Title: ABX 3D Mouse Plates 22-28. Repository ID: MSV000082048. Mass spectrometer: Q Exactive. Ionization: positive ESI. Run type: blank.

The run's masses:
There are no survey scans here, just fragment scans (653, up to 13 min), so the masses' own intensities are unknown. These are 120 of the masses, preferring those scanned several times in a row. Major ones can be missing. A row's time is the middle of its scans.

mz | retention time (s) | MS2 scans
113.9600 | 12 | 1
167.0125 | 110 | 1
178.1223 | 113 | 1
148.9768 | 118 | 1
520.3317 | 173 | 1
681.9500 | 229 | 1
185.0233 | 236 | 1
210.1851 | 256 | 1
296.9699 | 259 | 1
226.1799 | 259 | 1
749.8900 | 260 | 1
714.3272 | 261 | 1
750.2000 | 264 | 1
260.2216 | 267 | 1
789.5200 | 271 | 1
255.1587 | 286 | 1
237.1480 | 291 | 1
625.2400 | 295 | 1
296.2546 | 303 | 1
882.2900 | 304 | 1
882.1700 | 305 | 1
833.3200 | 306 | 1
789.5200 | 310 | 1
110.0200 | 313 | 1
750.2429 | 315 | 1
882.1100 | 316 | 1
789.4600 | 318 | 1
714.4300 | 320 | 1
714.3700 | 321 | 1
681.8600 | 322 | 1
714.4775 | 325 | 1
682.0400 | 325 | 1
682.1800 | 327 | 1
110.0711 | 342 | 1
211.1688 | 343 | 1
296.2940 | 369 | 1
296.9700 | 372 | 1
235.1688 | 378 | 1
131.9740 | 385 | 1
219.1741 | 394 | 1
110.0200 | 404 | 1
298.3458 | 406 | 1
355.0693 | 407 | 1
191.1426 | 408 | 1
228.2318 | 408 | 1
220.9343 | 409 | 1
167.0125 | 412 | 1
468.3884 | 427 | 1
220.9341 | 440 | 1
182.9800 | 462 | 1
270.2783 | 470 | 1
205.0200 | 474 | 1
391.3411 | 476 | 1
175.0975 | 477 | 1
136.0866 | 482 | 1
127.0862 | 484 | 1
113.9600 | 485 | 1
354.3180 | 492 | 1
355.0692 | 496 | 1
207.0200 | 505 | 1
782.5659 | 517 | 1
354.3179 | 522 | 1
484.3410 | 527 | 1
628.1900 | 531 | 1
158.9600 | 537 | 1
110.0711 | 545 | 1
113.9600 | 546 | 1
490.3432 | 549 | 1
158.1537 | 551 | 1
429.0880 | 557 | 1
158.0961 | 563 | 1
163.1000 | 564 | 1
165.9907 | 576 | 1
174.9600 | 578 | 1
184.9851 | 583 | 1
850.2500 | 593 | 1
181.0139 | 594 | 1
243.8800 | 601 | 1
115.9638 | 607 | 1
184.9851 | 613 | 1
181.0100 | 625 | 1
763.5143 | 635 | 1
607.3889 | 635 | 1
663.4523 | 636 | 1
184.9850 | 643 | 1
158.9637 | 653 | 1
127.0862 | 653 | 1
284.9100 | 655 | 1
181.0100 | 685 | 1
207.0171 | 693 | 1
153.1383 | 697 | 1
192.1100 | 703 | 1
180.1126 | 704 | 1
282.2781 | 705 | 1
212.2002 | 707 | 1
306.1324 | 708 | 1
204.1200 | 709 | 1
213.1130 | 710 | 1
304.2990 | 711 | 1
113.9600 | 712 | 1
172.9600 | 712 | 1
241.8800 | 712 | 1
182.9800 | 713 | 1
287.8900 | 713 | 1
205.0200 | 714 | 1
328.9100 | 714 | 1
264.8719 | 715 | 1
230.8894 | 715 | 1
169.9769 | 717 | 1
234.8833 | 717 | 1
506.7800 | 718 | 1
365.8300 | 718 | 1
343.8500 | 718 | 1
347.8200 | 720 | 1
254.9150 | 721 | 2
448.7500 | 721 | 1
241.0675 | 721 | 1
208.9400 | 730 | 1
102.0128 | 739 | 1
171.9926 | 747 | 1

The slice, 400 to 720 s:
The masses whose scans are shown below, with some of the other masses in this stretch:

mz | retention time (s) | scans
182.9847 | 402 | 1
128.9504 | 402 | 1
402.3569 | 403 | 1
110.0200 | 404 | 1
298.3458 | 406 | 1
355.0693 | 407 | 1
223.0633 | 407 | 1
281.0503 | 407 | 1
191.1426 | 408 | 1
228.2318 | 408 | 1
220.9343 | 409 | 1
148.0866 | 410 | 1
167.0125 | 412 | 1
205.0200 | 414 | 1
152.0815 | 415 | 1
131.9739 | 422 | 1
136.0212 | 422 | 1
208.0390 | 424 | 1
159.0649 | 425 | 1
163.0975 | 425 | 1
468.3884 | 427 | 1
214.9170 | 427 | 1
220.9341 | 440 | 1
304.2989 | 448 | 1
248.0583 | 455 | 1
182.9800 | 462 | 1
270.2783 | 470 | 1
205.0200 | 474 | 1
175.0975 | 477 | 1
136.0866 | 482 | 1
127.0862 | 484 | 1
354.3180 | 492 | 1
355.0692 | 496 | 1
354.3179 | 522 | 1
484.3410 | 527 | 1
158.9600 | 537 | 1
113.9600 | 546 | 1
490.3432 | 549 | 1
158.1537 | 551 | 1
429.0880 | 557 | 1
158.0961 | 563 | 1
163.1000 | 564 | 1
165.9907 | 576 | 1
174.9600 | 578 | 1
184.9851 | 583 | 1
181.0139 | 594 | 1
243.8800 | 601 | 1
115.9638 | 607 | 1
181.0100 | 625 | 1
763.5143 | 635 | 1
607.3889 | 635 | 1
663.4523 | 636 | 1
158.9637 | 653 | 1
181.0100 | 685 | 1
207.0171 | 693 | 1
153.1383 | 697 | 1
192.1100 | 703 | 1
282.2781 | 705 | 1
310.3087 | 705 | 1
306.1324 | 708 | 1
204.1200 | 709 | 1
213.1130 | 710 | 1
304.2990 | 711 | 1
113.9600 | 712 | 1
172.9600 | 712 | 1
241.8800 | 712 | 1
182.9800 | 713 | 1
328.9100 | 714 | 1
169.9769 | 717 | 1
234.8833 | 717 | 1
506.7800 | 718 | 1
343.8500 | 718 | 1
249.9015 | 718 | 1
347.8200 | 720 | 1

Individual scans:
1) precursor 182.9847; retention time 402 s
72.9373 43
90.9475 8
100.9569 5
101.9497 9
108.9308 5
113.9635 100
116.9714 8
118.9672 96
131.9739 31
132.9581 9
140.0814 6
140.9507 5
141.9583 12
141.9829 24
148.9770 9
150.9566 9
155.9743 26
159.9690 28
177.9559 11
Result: Likely inorganic or metal-containing ion.

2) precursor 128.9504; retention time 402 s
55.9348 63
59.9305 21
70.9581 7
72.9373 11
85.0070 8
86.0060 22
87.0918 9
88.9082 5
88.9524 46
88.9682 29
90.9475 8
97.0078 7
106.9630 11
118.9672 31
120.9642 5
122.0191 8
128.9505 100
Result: Likely inorganic or metal-containing ion.

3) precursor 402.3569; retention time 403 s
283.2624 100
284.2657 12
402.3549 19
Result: Likely 2-hexadecanoyloxyethyl-bis(2-hydroxyethyl)-methylazanium, CCCCCCCCCCCCCCCC(=O)OCC[N+](C)(CCO)CCO or a close isomer (C23H48NO4, [M]+).
Annotated peaks:
- 402.3549 C23H48NO4+ (precursor)
- 283.2624 C18H35O2+

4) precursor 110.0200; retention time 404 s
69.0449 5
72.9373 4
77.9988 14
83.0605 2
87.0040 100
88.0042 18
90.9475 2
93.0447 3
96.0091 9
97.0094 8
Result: Likely inorganic or metal-containing ion. This scan alone may not settle the call.

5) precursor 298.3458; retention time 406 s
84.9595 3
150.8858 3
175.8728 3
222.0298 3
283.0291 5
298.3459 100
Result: Best ion formula, uncertain: C20H44N+.

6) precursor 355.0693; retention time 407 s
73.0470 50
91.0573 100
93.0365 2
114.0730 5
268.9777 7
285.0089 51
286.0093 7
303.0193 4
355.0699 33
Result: Likely siloxane background ion.

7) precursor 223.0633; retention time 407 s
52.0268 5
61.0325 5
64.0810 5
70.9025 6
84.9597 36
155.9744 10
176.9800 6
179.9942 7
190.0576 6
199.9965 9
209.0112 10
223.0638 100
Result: Likely inorganic or metal-containing ion. This scan alone may not settle the call.

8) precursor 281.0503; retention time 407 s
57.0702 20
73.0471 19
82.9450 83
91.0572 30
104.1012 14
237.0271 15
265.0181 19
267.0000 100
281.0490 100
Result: Likely siloxane background ion.

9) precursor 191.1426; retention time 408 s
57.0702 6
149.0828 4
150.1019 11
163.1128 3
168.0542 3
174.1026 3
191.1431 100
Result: Best ion formula, uncertain: C13H19O+.

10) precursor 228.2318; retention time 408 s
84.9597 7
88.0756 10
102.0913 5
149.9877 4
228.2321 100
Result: Likely Tetradecanamide, CCCCCCCCCCCCCC(N)=O or a close isomer (C14H29NO, [M+H]+). Likely class: Fatty Acyls.
Annotated peaks:
- 228.2321 C14H30NO+ (precursor)
- 102.0913 C5H12NO+
- 88.0756 C4H10NO+

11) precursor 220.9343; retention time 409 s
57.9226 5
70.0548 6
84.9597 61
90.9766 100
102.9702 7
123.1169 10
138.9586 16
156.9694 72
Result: Likely inorganic or metal-containing ion.

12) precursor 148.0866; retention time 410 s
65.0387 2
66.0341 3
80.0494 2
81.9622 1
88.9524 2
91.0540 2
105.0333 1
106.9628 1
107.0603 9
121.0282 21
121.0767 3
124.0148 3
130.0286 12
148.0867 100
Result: The ion is C8H10N3+. This scan alone may not settle the call.

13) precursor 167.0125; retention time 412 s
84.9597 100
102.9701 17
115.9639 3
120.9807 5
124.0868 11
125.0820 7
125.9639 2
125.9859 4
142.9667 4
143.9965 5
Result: Likely inorganic or metal-containing ion.

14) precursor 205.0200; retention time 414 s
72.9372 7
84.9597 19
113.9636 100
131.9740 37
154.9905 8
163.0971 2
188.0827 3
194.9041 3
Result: Likely inorganic or metal-containing ion.

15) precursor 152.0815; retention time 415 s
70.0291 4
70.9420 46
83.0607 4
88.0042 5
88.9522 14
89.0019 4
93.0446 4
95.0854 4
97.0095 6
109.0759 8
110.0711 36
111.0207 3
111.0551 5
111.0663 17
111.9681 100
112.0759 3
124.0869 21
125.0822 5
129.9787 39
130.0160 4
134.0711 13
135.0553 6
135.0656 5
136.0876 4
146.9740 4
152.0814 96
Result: Best ion formula, uncertain: C7H10N3O+. The call may need more than this one scan.

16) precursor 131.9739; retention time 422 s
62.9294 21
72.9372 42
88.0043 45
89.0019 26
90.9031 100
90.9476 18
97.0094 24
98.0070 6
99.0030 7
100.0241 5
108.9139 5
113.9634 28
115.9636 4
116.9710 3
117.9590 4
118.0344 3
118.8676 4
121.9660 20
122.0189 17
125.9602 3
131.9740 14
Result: Likely inorganic or metal-containing ion.

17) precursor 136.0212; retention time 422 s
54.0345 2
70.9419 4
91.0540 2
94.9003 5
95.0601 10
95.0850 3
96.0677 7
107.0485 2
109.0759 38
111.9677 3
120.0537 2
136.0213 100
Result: Likely inorganic or metal-containing ion. This scan alone may not settle the call.

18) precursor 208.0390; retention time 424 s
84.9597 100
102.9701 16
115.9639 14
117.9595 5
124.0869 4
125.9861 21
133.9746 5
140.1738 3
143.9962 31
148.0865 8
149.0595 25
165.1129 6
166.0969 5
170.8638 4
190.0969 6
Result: Likely inorganic or metal-containing ion.

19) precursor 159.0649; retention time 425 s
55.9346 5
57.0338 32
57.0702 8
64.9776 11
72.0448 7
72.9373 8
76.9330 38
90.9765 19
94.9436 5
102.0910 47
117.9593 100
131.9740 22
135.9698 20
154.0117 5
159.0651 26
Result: Likely inorganic or metal-containing ion. This scan alone may not settle the call.

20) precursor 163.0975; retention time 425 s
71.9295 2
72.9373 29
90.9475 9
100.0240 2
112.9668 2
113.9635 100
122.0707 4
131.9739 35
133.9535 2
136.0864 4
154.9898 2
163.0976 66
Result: Best ion formula, uncertain: C8H11N4+. The call may need more than this one scan. Some main peaks are unassigned, so the spectrum may be mixed.

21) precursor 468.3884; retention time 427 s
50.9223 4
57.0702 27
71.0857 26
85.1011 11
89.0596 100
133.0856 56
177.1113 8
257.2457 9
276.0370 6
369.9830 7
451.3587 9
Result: [M+NH4]+ of C24H50O7; a weak lead is Hexaethylene glycol monododecyl ether, CCCCCCCCCCCCOCCOCCOCCOCCOCCOCCO or something close to it. Likely class: Organooxygen compounds.
Ranked candidates for C24H50O7 [M+NH4]+:
- Hexaethylene glycol monododecyl ether, CCCCCCCCCCCCOCCOCCOCCOCCOCCOCCO 34%
- other 66%
Annotated peaks:
- 85.1011 C6H13+
- 71.0857 C5H11+
- 57.0702 C4H9+

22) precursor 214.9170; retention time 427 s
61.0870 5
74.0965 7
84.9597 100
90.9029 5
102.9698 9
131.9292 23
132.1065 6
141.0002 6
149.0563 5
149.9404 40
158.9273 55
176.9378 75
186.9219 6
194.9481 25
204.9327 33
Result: Likely inorganic or metal-containing ion.

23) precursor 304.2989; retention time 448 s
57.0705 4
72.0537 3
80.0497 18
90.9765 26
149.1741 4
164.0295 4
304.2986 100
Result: The ion is C21H38N+. This scan alone may not settle the call.

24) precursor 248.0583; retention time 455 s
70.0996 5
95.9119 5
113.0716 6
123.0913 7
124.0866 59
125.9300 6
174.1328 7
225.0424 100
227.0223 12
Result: Likely siloxane background ion.

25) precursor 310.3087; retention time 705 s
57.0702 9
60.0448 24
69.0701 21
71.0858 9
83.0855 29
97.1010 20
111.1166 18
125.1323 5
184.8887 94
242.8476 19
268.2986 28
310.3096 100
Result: The ion is C20H40NO+.
Annotated peaks:
- 310.3096 C20H40NO+ (precursor)
- 268.2986 C18H38N+
- 125.1323 C9H17+
- 111.1166 C8H15+
- 97.1010 C7H13+
- 83.0855 C6H11+
- 71.0858 C5H11+
- 69.0701 C5H9+
- 60.0448 C2H6NO+
- 57.0702 C4H9+

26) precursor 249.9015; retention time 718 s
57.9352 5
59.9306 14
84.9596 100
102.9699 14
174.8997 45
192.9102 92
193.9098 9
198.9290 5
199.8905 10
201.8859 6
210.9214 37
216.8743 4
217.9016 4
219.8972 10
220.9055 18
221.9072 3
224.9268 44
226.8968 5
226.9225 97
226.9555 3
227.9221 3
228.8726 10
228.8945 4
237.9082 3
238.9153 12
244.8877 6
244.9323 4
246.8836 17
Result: Likely inorganic or metal-containing ion.

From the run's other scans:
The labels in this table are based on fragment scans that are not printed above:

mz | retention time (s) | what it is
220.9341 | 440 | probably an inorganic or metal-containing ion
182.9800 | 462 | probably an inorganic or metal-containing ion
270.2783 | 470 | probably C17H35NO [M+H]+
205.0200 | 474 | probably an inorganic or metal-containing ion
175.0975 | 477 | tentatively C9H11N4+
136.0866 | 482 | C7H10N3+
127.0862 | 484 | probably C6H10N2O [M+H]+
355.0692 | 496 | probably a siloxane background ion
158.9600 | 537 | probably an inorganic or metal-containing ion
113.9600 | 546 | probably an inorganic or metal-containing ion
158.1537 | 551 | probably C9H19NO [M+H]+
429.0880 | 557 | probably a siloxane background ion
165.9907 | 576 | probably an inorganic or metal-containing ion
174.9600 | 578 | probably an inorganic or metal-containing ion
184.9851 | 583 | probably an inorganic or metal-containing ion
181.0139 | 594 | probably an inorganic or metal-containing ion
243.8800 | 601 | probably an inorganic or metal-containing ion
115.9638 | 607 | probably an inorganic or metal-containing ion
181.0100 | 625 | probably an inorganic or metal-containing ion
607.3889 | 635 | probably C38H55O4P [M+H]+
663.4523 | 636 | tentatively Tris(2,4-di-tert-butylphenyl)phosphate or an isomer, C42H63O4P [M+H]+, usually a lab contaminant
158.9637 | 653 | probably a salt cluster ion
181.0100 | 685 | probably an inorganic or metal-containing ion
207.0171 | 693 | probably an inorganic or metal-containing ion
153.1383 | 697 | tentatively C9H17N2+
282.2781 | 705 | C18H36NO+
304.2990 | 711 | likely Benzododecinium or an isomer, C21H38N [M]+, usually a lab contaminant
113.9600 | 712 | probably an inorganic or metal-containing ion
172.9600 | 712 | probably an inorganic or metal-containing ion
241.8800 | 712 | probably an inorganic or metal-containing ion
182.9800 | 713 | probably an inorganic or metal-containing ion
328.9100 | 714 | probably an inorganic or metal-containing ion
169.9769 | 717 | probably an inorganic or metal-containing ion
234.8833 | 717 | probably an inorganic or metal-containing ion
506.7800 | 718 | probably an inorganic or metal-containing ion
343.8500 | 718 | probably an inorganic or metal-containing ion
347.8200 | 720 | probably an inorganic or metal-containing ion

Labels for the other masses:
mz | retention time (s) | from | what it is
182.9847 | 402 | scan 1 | probably an inorganic or metal-containing ion
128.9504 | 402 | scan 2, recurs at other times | probably an inorganic or metal-containing ion (perhaps background, or a peak's tail)
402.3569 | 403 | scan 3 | likely 2-hexadecanoyloxyethyl-bis(2-hydroxyethyl)-methylazanium or an isomer, C23H48NO4 [M]+, usually a lab contaminant
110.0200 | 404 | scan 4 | probably an inorganic or metal-containing ion
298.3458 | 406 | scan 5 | tentatively C20H44N+
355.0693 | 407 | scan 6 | probably a siloxane background ion
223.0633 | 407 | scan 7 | probably an inorganic or metal-containing ion
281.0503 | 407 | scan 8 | probably a siloxane background ion
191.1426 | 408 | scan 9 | tentatively C13H19O+
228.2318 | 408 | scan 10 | likely Tetradecanamide or an isomer, C14H29NO [M+H]+, usually a lab contaminant
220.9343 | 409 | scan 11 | probably an inorganic or metal-containing ion
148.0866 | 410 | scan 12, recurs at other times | probably C8H10N3+ (perhaps background, or a peak's tail)
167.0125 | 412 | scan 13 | probably an inorganic or metal-containing ion
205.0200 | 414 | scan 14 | probably an inorganic or metal-containing ion
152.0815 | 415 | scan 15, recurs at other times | tentatively C7H10N3O+ (perhaps background, or a peak's tail)
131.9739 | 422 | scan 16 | probably an inorganic or metal-containing ion
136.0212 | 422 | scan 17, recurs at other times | probably an inorganic or metal-containing ion (perhaps background, or a peak's tail)
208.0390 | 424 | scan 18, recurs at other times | probably an inorganic or metal-containing ion (perhaps background, or a peak's tail)
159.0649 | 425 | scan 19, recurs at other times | probably an inorganic or metal-containing ion (perhaps background, or a peak's tail)
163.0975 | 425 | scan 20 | tentatively C8H11N4+ (the spectrum may be mixed)
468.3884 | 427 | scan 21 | tentatively Hexaethylene glycol monododecyl ether or an isomer, C24H50O7 [M+NH4]+, usually a lab contaminant
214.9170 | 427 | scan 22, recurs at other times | probably an inorganic or metal-containing ion (perhaps background, or a peak's tail)
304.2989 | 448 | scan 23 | probably C21H38N+
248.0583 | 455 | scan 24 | probably a siloxane background ion
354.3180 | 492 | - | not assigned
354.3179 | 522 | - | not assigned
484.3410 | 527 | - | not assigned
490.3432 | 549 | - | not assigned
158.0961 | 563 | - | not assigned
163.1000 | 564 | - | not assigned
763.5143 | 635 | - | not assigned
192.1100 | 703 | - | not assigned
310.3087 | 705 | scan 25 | C20H40NO+
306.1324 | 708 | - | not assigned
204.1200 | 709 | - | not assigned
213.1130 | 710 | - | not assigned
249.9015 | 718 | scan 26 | probably an inorganic or metal-containing ion